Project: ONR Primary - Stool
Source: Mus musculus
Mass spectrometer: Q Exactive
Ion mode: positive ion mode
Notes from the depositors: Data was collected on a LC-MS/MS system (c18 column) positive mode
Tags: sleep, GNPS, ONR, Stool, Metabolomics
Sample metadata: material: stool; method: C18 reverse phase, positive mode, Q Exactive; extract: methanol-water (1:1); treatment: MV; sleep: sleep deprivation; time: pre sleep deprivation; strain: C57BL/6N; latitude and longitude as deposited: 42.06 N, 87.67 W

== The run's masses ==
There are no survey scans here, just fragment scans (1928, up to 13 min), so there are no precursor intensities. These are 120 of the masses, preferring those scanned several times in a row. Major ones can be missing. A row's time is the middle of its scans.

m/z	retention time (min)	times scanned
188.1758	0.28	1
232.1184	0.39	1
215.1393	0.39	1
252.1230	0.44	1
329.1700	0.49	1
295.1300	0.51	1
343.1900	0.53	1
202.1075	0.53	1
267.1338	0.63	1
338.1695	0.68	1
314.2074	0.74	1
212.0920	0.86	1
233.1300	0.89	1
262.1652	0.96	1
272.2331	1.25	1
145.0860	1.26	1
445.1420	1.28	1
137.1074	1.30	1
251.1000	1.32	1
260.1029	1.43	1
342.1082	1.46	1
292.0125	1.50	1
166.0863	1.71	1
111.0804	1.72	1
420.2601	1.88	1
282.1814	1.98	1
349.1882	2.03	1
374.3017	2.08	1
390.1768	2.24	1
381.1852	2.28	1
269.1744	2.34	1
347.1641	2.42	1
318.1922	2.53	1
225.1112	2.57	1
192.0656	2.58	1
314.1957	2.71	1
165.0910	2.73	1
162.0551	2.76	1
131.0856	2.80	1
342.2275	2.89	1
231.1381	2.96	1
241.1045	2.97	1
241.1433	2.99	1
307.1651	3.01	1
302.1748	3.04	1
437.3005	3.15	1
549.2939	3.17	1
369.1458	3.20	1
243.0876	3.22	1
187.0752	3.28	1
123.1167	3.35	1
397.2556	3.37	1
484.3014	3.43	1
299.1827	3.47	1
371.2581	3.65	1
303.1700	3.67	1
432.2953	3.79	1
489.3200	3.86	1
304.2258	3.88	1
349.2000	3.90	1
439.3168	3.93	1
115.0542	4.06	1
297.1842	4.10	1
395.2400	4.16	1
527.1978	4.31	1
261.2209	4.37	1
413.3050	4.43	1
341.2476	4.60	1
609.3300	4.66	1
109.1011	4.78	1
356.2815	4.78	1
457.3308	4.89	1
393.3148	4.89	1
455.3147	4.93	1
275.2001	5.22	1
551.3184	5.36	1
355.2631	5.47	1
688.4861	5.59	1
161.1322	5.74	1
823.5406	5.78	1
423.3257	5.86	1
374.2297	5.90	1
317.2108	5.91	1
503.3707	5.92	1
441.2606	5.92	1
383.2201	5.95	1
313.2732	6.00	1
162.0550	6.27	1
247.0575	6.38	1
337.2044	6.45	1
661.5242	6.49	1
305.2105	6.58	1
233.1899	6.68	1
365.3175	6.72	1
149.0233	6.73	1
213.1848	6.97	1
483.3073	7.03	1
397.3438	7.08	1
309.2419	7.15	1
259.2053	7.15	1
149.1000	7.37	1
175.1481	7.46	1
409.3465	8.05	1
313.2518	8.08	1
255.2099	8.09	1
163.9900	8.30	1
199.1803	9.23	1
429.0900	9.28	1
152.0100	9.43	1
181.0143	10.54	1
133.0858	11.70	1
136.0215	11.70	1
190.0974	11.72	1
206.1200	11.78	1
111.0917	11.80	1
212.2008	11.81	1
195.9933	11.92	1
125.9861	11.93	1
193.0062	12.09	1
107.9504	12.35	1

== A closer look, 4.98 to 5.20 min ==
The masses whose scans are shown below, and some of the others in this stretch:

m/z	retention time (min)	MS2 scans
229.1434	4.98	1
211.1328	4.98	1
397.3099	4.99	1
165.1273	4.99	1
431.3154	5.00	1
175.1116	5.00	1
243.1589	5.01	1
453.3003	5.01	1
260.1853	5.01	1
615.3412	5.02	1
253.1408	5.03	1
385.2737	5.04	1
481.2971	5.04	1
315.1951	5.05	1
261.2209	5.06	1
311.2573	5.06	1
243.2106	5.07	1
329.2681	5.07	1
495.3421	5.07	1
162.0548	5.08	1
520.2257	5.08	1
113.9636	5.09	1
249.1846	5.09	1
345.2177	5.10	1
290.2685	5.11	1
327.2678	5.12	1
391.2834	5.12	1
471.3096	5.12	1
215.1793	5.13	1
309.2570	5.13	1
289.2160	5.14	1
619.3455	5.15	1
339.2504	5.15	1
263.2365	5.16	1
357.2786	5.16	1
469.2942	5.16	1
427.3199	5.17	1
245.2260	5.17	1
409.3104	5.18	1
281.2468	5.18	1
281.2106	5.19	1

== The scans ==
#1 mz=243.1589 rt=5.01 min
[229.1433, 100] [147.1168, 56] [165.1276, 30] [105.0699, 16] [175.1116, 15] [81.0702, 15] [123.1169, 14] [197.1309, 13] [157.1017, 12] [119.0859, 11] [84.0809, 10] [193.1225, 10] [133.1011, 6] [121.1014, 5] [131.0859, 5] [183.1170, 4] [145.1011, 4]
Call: Tentatively the lipid FA 12:2;O2 methyl ester (C13H22O4, [M+H]+).
Peaks: 81.0702 C6H9+; 105.0699 C8H9+; 119.0859 C9H11+; 121.1014 C9H13+; 123.1169 C9H15+; 131.0859 C10H11+; 133.1011 C10H13+; 145.1011 C11H13+; 147.1168 C11H15+; 157.1017 C12H13+; 165.1276 C11H17O+; 175.1116 C12H15O+; 193.1225 C12H17O2+; 229.1433 C12H21O4+

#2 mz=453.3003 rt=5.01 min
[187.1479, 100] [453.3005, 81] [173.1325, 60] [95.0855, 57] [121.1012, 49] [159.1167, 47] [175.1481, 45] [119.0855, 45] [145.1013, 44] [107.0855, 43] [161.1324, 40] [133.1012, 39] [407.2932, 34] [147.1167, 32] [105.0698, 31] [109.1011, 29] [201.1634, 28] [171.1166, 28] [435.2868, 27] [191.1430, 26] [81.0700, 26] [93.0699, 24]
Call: Composition C29H41O4+; not identified further.
Peaks: 81.0700 C6H9+; 93.0699 C7H9+; 95.0855 C7H11+; 105.0698 C8H9+; 107.0855 C8H11+; 109.1011 C8H13+; 119.0855 C9H11+; 121.1012 C9H13+; 133.1012 C10H13+; 145.1013 C11H13+; 147.1167 C11H15+; 159.1167 C12H15+; 161.1324 C12H17+; 171.1166 C13H15+; 173.1325 C13H17+; 175.1481 C13H19+; 187.1479 C14H19+; 191.1430 C13H19O+; 201.1634 C15H21+; 407.2932 C28H39O2+; 453.3005 precursor

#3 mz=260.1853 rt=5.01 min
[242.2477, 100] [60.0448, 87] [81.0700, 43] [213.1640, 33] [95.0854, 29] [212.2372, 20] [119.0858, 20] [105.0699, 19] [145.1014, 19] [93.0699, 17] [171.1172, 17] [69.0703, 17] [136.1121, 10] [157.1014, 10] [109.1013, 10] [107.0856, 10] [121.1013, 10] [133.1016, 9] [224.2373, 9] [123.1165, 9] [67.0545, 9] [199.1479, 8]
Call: Elutes with scan 1, and together they fit one molecule, C13H22O4, as [M+H]+ there and [M+NH4]+ here. That would make the ion C13H26NO4+.
Peaks: 67.0545 C5H7+; 69.0703 C5H9+; 81.0700 C6H9+; 93.0699 C7H9+; 95.0854 C7H11+; 105.0699 C8H9+; 107.0856 C8H11+; 109.1013 C8H13+; 119.0858 C9H11+; 121.1013 C9H13+; 123.1165 C9H15+; 133.1016 C10H13+; 145.1014 C11H13+; 157.1014 C12H13+; 171.1172 C13H15+

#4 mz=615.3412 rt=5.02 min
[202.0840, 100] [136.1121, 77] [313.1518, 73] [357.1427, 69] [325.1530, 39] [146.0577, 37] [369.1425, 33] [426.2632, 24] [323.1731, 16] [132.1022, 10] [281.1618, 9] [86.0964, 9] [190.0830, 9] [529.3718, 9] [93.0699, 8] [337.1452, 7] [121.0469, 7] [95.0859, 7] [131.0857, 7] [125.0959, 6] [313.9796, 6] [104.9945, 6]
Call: Low-mass fragments fit 136.1121 C9H14N+, 132.1022 C6H14NO2+, 131.0857 C10H11+, 125.0959 C8H13O+, 95.0859 C7H11+, 93.0699 C7H9+, 86.0964 C5H12N+. No formula scored well. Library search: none.

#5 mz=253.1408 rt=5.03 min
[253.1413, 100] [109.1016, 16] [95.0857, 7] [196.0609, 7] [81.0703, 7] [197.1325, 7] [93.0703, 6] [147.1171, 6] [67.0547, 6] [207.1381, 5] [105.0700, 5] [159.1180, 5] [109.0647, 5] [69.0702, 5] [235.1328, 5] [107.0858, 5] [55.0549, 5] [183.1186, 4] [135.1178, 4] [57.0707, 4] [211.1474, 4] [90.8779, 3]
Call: Best ion formula, uncertain: C12H22NaO4+. This scan alone may not settle the call.
Peaks: 55.0549 C4H7+; 57.0707 C4H9+; 67.0547 C5H7+; 69.0702 C5H9+; 81.0703 C6H9+; 93.0703 C7H9+; 95.0857 C7H11+; 105.0700 C8H9+; 107.0858 C8H11+; 109.0647 C7H9O+; 109.1016 C8H13+; 135.1178 C10H15+; 147.1171 C11H15+; 253.1413 precursor

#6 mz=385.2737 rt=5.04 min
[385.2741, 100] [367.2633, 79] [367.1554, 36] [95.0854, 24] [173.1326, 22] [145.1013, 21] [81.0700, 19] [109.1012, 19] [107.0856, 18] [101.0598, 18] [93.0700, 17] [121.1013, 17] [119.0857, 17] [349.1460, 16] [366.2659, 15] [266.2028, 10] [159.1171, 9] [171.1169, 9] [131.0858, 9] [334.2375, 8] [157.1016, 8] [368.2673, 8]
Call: Composition C25H37O3+; not identified further. Class: Steroids and steroid derivatives.
Peaks: 81.0700 C6H9+; 93.0700 C7H9+; 95.0854 C7H11+; 101.0598 C5H9O2+; 107.0856 C8H11+; 109.1012 C8H13+; 119.0857 C9H11+; 121.1013 C9H13+; 131.0858 C10H11+; 145.1013 C11H13+; 157.1016 C12H13+; 159.1171 C12H15+; 171.1169 C13H15+; 173.1326 C13H17+; 266.2028 C20H26+•; 367.2633 C25H35O2+; 385.2741 precursor

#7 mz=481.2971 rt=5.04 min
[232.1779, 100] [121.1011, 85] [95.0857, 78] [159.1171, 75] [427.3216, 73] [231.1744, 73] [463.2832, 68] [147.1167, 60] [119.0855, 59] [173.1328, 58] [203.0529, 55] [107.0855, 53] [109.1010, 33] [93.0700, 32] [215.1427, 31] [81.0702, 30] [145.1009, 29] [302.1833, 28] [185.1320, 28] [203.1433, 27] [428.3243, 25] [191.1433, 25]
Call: Low-mass fragments fit 173.1328 C13H17+, 159.1171 C12H15+, 147.1167 C11H15+, 145.1009 C11H13+, 121.1011 C9H13+, 119.0855 C9H11+, 109.1010 C8H13+, 107.0855 C8H11+, 95.0857 C7H11+, 93.0700 C7H9+, 81.0702 C6H9+. No formula scored well. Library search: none.

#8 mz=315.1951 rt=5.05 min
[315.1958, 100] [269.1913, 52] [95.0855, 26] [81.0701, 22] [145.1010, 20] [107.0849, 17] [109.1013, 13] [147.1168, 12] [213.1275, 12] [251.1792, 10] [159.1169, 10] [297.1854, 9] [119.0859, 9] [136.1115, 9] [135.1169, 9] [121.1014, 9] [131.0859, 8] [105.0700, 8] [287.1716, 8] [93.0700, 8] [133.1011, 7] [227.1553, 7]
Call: Composition C20H27O3+; not identified further.
Peaks: 81.0701 C6H9+; 93.0700 C7H9+; 95.0855 C7H11+; 105.0700 C8H9+; 107.0849 C8H11+; 109.1013 C8H13+; 119.0859 C9H11+; 121.1014 C9H13+; 131.0859 C10H11+; 133.1011 C10H13+; 135.1169 C10H15+; 145.1010 C11H13+; 147.1168 C11H15+; 159.1169 C12H15+; 213.1275 C15H17O+; 251.1792 C19H23+; 297.1854 C20H25O2+; 315.1958 precursor
Possible structures for C20H26O3 [M+H]+ (probability): CC(C)c1ccc2c(c1)C(=O)CC1C(C)(C(=O)O)CCCC21C: 0.10; 12-Oxograndiflorenic acid, C=C1CC23CCC4C(C)(C(=O)O)CCCC4(C)C2=CC(=O)C1C3: 0.04; not listed: 0.86

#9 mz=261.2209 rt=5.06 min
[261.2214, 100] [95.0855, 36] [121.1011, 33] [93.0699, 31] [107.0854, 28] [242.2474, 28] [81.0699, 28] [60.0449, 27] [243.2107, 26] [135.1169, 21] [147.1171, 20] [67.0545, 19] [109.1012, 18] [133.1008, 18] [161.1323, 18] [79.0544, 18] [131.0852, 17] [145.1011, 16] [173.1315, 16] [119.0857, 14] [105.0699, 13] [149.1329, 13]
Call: Tentatively the lipid FA 18:3 (C18H30O2, [M+H-H2O]+).
Peaks: 67.0545 C5H7+; 79.0544 C6H7+; 81.0699 C6H9+; 93.0699 C7H9+; 95.0855 C7H11+; 105.0699 C8H9+; 107.0854 C8H11+; 109.1012 C8H13+; 119.0857 C9H11+; 121.1011 C9H13+; 131.0852 C10H11+; 133.1008 C10H13+; 135.1169 C10H15+; 145.1011 C11H13+; 147.1171 C11H15+; 149.1329 C11H17+; 161.1323 C12H17+; 243.2107 C18H27+; 261.2214 precursor

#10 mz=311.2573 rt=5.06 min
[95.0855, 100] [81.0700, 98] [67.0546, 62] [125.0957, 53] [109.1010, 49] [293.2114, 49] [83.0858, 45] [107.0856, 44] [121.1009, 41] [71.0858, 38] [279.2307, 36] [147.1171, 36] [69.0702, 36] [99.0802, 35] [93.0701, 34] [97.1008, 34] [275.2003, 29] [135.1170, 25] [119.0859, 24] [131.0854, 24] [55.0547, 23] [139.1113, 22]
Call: Composition C19H35O3+; not identified further.
Peaks: 55.0547 C4H7+; 67.0546 C5H7+; 69.0702 C5H9+; 71.0858 C5H11+; 81.0700 C6H9+; 83.0858 C6H11+; 93.0701 C7H9+; 95.0855 C7H11+; 97.1008 C7H13+; 99.0802 C6H11O+; 107.0856 C8H11+; 109.1010 C8H13+; 119.0859 C9H11+; 121.1009 C9H13+; 125.0957 C8H13O+; 131.0854 C10H11+; 135.1170 C10H15+; 139.1113 C9H15O+; 147.1171 C11H15+; 279.2307 C18H31O2+

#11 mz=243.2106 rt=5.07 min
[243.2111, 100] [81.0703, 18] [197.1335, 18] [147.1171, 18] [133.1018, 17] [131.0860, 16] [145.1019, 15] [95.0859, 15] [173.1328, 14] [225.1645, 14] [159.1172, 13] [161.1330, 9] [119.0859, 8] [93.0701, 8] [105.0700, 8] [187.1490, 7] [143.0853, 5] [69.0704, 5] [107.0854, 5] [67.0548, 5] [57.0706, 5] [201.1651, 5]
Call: Elutes with scan 9, and together they fit one molecule, C18H30O2, as [M+H-H2O]+ there and [M+H-2H2O]+ here. That would make the ion C18H27+.
Peaks: 57.0706 C4H9+; 67.0548 C5H7+; 69.0704 C5H9+; 81.0703 C6H9+; 93.0701 C7H9+; 95.0859 C7H11+; 105.0700 C8H9+; 107.0854 C8H11+; 119.0859 C9H11+; 131.0860 C10H11+; 133.1018 C10H13+; 143.0853 C11H11+; 145.1019 C11H13+; 147.1171 C11H15+; 159.1172 C12H15+; 161.1330 C12H17+; 173.1328 C13H17+; 187.1490 C14H19+; 243.2111 precursor

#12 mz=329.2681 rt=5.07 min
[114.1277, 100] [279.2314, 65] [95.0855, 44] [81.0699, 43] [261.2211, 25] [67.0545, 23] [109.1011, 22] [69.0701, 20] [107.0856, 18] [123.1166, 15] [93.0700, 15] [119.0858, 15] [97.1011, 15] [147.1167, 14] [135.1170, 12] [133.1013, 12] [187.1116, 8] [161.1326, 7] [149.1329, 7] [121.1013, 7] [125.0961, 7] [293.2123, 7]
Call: Likely formula C19H36O4 ([M+H]+, ion C19H37O4+).
Peaks: 67.0545 C5H7+; 69.0701 C5H9+; 81.0699 C6H9+; 93.0700 C7H9+; 95.0855 C7H11+; 97.1011 C7H13+; 107.0856 C8H11+; 109.1011 C8H13+; 119.0858 C9H11+; 121.1013 C9H13+; 123.1166 C9H15+; 125.0961 C8H13O+; 133.1013 C10H13+; 135.1170 C10H15+; 147.1167 C11H15+; 149.1329 C11H17+; 161.1326 C12H17+; 261.2211 C18H29O+; 279.2314 C18H31O2+

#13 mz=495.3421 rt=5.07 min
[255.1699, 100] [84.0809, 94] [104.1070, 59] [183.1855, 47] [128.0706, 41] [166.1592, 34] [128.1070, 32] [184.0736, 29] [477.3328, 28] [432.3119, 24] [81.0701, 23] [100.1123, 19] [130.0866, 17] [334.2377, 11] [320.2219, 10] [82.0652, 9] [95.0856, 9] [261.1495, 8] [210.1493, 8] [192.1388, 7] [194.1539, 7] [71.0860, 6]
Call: Best ion formula, uncertain: C27H47N2O6+.
Peaks: 71.0860 C5H11+; 81.0701 C6H9+; 82.0652 C5H8N+; 84.0809 C5H10N+; 95.0856 C7H11+; 100.1123 C6H14N+; 104.1070 C5H14NO+; 128.0706 C6H10NO2+; 128.1070 C7H14NO+; 130.0866 C6H12NO2+; 166.1592 C11H20N+; 183.1855 C11H23N2+; 192.1388 C12H18NO+; 194.1539 C12H20NO+; 210.1493 C12H20NO2+; 255.1699 C13H23N2O3+; 261.1495 C16H21O3+; 320.2219 C19H30NO3+; 334.2377 C20H32NO3+; 432.3119 C26H42NO4+; 477.3328 C27H45N2O5+

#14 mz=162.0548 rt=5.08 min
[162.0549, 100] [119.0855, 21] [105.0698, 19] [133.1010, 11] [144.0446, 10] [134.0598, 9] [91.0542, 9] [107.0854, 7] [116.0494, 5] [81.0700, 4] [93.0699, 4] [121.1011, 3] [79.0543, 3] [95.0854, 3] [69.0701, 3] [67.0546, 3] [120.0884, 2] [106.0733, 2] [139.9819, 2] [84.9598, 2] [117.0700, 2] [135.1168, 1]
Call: Likely formula C9H7NO2 ([M+H]+, ion C9H8NO2+).

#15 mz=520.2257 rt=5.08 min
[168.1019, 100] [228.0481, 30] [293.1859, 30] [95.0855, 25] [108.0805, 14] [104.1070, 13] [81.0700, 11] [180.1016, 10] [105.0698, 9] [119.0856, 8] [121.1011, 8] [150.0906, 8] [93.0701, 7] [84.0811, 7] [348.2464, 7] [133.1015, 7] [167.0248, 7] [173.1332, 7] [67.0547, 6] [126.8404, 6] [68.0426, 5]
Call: Low-mass fragments fit 173.1332 C13H17+, 133.1015 C10H13+, 121.1011 C9H13+, 119.0856 C9H11+, 108.0805 C7H10N+, 105.0698 C8H9+, 104.1070 C5H14NO+, 95.0855 C7H11+, 93.0701 C7H9+, 84.0811 C5H10N+, 81.0700 C6H9+, 67.0547 C5H7+. Tentative formulas, best first: C29H34N3O4S+, score 0.08. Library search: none.

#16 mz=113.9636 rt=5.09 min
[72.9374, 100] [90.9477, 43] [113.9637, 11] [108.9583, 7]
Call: Reads as iron adduct ion (FeC2H4NO+).

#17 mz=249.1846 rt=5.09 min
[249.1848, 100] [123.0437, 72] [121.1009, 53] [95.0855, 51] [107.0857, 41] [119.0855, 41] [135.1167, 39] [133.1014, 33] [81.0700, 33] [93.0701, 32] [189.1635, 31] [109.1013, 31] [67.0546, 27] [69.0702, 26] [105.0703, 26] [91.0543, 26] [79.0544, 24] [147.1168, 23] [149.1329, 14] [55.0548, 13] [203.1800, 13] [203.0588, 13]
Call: Composition C16H25O2+; not identified further.
Peaks: 55.0548 C4H7+; 67.0546 C5H7+; 69.0702 C5H9+; 79.0544 C6H7+; 81.0700 C6H9+; 91.0543 C7H7+; 93.0701 C7H9+; 95.0855 C7H11+; 105.0703 C8H9+; 107.0857 C8H11+; 109.1013 C8H13+; 119.0855 C9H11+; 121.1009 C9H13+; 123.0437 C7H7O2+; 133.1014 C10H13+; 135.1167 C10H15+; 147.1168 C11H15+; 149.1329 C11H17+; 189.1635 C14H21+; 203.1800 C15H23+; 249.1848 precursor

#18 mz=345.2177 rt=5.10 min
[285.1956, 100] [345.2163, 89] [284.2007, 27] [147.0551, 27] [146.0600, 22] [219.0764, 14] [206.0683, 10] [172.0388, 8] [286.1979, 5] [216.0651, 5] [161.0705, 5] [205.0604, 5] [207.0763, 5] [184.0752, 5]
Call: Likely formula C20H28N2O3 ([M+H]+, ion C20H29N2O3+).
Peaks: 146.0600 C9H8NO+; 147.0551 C8H7N2O+; 161.0705 C9H9N2O+; 172.0388 C10H6NO2+; 184.0752 C12H10NO+; 205.0604 C10H9N2O3+; 207.0763 C10H11N2O3+; 216.0651 C12H10NO3+; 219.0764 C11H11N2O3+; 284.2007 C19H26NO+; 285.1956 C18H25N2O+; 345.2163 precursor

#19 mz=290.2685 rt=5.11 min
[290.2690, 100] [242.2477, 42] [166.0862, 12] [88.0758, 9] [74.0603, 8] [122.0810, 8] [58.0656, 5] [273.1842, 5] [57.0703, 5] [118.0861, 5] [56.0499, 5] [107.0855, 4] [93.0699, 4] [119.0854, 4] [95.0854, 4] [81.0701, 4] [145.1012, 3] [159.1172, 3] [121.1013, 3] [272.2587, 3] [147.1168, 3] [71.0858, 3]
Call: Best ion formula, uncertain: C16H36NO3+.
Peaks: 56.0499 C3H6N+; 57.0703 C4H9+; 58.0656 C3H8N+; 71.0858 C5H11+; 74.0603 C3H8NO+; 81.0701 C6H9+; 88.0758 C4H10NO+; 93.0699 C7H9+; 95.0854 C7H11+; 107.0855 C8H11+; 118.0861 C5H12NO2+; 119.0854 C9H11+; 121.1013 C9H13+; 122.0810 C4H12NO3+; 147.1168 C11H15+; 242.2477 C15H32NO+; 272.2587 C16H34NO2+; 290.2690 precursor
Possible structures for C16H32O3 [M+NH4]+ (probability): 16-hydroxypalmitic acid, O=C(O)CCCCCCCCCCCCCCCO: 0.07; hydroxyhexadecanoate, CCCCCCCCCCCCCCC(O)C(=O)O: 0.04; not listed: 0.89

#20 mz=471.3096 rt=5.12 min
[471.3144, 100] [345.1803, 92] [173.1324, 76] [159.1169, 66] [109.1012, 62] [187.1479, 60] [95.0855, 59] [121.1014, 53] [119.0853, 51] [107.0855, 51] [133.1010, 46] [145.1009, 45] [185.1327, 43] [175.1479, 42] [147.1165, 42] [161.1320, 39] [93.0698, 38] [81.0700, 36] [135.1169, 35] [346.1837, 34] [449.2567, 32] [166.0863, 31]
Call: Low-mass fragments fit 173.1324 C13H17+, 161.1320 C12H17+, 159.1169 C12H15+, 147.1165 C11H15+, 145.1009 C11H13+, 135.1169 C10H15+, 133.1010 C10H13+, 121.1014 C9H13+, 119.0853 C9H11+, 109.1012 C8H13+, 107.0855 C8H11+, 95.0855 C7H11+, 93.0698 C7H9+, 81.0700 C6H9+. No formula scored well. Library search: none.

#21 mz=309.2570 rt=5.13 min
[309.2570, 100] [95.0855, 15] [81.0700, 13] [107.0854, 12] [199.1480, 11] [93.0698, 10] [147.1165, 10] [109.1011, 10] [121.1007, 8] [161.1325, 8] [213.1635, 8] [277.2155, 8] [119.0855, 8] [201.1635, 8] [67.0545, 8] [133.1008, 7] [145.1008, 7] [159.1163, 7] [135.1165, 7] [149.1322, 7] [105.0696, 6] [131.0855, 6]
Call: Best ion formula, uncertain: C23H33+. This scan alone may not settle the call.
Peaks: 67.0545 C5H7+; 81.0700 C6H9+; 93.0698 C7H9+; 95.0855 C7H11+; 105.0696 C8H9+; 107.0854 C8H11+; 109.1011 C8H13+; 119.0855 C9H11+; 121.1007 C9H13+; 131.0855 C10H11+; 133.1008 C10H13+; 135.1165 C10H15+; 145.1008 C11H13+; 147.1165 C11H15+; 149.1322 C11H17+; 159.1163 C12H15+; 161.1325 C12H17+; 199.1480 C15H19+; 201.1635 C15H21+; 213.1635 C16H21+; 309.2570 precursor

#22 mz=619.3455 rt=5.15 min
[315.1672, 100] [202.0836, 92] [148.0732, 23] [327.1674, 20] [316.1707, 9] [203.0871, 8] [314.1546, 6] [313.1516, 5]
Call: Likely Stercobilinogen, CCC1C(=O)NC(Cc2[nH]c(Cc3[nH]c(CC4NC(=O)C(C)C4CC)c(C)c3CCC(=O)O)c(CCC(=O)O)c2C)C1C (C33H48N4O6, [M+Na]+).
Peaks: 148.0732 C7H11NNaO+; 202.0836 C10H13NNaO2+; 314.1546 C22H20NO+
Possible structures for C33H48N4O6 [M+Na]+ (probability): Stercobilinogen, CCC1C(=O)NC(Cc2[nH]c(Cc3[nH]c(CC4NC(=O)C(C)C4CC)c(C)c3CCC(=O)O)c(CCC(=O)O)c2C)C1C: 0.77; not listed: 0.23

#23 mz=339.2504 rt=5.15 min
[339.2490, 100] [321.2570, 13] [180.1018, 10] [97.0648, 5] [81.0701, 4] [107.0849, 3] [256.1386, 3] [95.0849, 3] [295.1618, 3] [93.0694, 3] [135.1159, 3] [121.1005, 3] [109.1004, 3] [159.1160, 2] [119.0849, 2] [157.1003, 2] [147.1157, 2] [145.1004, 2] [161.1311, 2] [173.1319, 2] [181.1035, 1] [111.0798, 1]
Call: Best ion formula, uncertain: C18H36NaO4+.
Peaks: 81.0701 C6H9+; 93.0694 C7H9+; 95.0849 C7H11+; 97.0648 C6H9O+; 107.0849 C8H11+; 109.1004 C8H13+; 111.0798 C7H11O+; 119.0849 C9H11+; 121.1005 C9H13+; 135.1159 C10H15+; 145.1004 C11H13+; 159.1160 C12H15+; 173.1319 C13H17+; 339.2490 precursor
Possible structures for C18H36O4 [M+Na]+ (probability): 9,10-Dihydroxystearic acid, CCCCCCCCC(O)C(O)CCCCCCCC(=O)O: 0.11; not listed: 0.89

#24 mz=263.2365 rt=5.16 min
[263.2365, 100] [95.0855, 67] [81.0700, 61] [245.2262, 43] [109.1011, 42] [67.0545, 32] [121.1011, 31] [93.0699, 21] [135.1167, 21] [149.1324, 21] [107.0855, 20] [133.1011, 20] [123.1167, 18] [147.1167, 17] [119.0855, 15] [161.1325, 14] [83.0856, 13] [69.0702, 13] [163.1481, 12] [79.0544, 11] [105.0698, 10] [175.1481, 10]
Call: Composition C18H31O+; not identified further. Class: Fatty Acyls.
Peaks: 67.0545 C5H7+; 69.0702 C5H9+; 79.0544 C6H7+; 81.0700 C6H9+; 83.0856 C6H11+; 93.0699 C7H9+; 95.0855 C7H11+; 105.0698 C8H9+; 107.0855 C8H11+; 109.1011 C8H13+; 119.0855 C9H11+; 121.1011 C9H13+; 123.1167 C9H15+; 133.1011 C10H13+; 135.1167 C10H15+; 147.1167 C11H15+; 149.1324 C11H17+; 161.1325 C12H17+; 163.1481 C12H19+; 175.1481 C13H19+; 245.2262 C18H29+; 263.2365 precursor

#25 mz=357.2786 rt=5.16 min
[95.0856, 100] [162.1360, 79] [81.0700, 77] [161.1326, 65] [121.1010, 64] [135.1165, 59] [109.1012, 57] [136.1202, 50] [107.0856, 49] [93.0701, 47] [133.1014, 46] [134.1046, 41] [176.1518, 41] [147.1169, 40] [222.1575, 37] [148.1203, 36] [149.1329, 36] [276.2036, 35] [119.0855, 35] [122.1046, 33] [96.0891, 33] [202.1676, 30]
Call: Composition C24H37O2+; not identified further. Class: Steroids and steroid derivatives.
Peaks: 81.0700 C6H9+; 93.0701 C7H9+; 95.0856 C7H11+; 107.0856 C8H11+; 109.1012 C8H13+; 119.0855 C9H11+; 121.1010 C9H13+; 133.1014 C10H13+; 135.1165 C10H15+; 147.1169 C11H15+; 149.1329 C11H17+; 161.1326 C12H17+

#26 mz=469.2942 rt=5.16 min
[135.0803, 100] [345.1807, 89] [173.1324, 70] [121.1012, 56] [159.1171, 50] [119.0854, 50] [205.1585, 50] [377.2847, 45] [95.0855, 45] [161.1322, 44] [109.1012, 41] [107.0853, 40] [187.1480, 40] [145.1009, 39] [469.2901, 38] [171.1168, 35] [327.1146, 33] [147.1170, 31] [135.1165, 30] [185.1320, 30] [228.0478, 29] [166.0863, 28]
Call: Composition C29H41O5+; not identified further.
Peaks: 95.0855 C7H11+; 107.0853 C8H11+; 109.1012 C8H13+; 119.0854 C9H11+; 121.1012 C9H13+; 135.0803 C9H11O+; 135.1165 C10H15+; 145.1009 C11H13+; 147.1170 C11H15+; 159.1171 C12H15+; 161.1322 C12H17+; 171.1168 C13H15+; 173.1324 C13H17+; 185.1320 C14H17+; 187.1480 C14H19+; 205.1585 C14H21O+; 377.2847 C27H37O+; 469.2901 precursor

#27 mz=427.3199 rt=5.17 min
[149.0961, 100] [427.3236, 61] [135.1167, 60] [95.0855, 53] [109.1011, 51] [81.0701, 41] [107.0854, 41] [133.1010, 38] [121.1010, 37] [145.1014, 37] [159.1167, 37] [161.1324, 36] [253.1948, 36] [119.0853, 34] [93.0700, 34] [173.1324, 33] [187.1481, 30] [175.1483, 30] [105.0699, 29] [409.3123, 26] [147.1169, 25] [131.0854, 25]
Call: Level 3: related to the [M+H]+ ion of Methyl glycyrrhetinate, COC(=O)C1(C)CCC2(C)CCC3(C)C(=CC(=O)C4C5(C)CCC(O)C(C)(C)C5CCC43C)C2C1, with -C3H6O (-58.0419 Da). So [M+H]+ of C28H42O3. The link is tentative.
Peaks: 81.0701 C6H9+; 93.0700 C7H9+; 95.0855 C7H11+; 105.0699 C8H9+; 107.0854 C8H11+; 109.1011 C8H13+; 119.0853 C9H11+; 121.1010 C9H13+; 131.0854 C10H11+; 133.1010 C10H13+; 135.1167 C10H15+; 145.1014 C11H13+; 147.1169 C11H15+; 149.0961 C10H13O+; 159.1167 C12H15+; 161.1324 C12H17+; 173.1324 C13H17+; 175.1483 C13H19+; 187.1481 C14H19+; 253.1948 C19H25+; 427.3236 precursor

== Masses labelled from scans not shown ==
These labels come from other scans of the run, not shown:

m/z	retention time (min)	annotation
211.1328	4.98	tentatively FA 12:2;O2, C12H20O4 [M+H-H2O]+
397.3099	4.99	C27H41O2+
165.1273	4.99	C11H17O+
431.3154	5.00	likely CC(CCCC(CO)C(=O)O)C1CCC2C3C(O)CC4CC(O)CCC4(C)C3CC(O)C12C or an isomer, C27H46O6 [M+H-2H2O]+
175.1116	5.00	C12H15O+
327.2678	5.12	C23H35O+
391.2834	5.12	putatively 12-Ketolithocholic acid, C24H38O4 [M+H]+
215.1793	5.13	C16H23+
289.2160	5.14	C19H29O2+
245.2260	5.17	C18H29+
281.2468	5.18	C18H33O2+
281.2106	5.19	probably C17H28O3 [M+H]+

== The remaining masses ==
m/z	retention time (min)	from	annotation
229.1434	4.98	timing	probably [M+H]+ of the molecule that gives 211.1328 (tentatively FA 12:2;O2)
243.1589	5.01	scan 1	tentatively FA 12:2;O2 methyl ester, C13H22O4 [M+H]+
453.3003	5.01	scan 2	C29H41O4+
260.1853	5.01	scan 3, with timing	probably [M+NH4]+ of the molecule that gives 243.1589 (tentatively FA 12:2;O2 methyl ester)
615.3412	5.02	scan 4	not assigned
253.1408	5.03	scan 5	tentatively C12H22NaO4+
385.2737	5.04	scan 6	C25H37O3+
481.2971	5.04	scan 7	not assigned
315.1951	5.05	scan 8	C20H27O3+
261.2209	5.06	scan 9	tentatively FA 18:3, C18H30O2 [M+H-H2O]+
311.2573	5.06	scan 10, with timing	probably [M+H-H2O]+ of the molecule that gives 329.2681 (C19H36O4)
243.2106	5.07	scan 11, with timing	probably [M+H-2H2O]+ of the molecule that gives 261.2209 (tentatively FA 18:3)
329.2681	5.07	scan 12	probably C19H36O4 [M+H]+
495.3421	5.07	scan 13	tentatively C27H47N2O6+
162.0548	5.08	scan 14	probably C9H7NO2 [M+H]+
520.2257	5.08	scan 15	not assigned
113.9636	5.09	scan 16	probably an iron adduct ion
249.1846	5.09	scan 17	C16H25O2+
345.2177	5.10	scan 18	probably C20H28N2O3 [M+H]+
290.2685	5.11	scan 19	tentatively C16H36NO3+
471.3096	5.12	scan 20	not assigned
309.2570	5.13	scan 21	tentatively C23H33+
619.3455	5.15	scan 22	likely Stercobilinogen, C33H48N4O6 [M+Na]+
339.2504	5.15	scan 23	tentatively C18H36NaO4+
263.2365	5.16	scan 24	C18H31O+
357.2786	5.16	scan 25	C24H37O2+
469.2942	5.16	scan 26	C29H41O5+
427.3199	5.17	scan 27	probably C28H42O3 [M+H]+
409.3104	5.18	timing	probably [M+H-H2O]+ of the molecule that gives 427.3199 (C28H42O3)

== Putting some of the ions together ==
- At 4.98 min, 2 masses probably come from one molecule, tentatively FA 12:2;O2 (C12H20O4): 211.1328 [M+H-H2O]+ and 229.1434 [M+H]+.
- At 5.01 min, 2 masses probably come from one molecule, tentatively FA 12:2;O2 methyl ester (C13H22O4): 243.1589 [M+H]+ and 260.1853 [M+NH4]+.
- At 5.06 min, 2 masses probably come from one molecule, tentatively FA 18:3 (C18H30O2): 261.2209 [M+H-H2O]+ and 243.2106 [M+H-2H2O]+.
- At 5.07 min, 2 masses probably come from one molecule, C19H36O4: 329.2681 [M+H]+ and 311.2573 [M+H-H2O]+.
- At 5.17 min, 2 masses probably come from one molecule, C28H42O3: 427.3199 [M+H]+ and 409.3104 [M+H-H2O]+.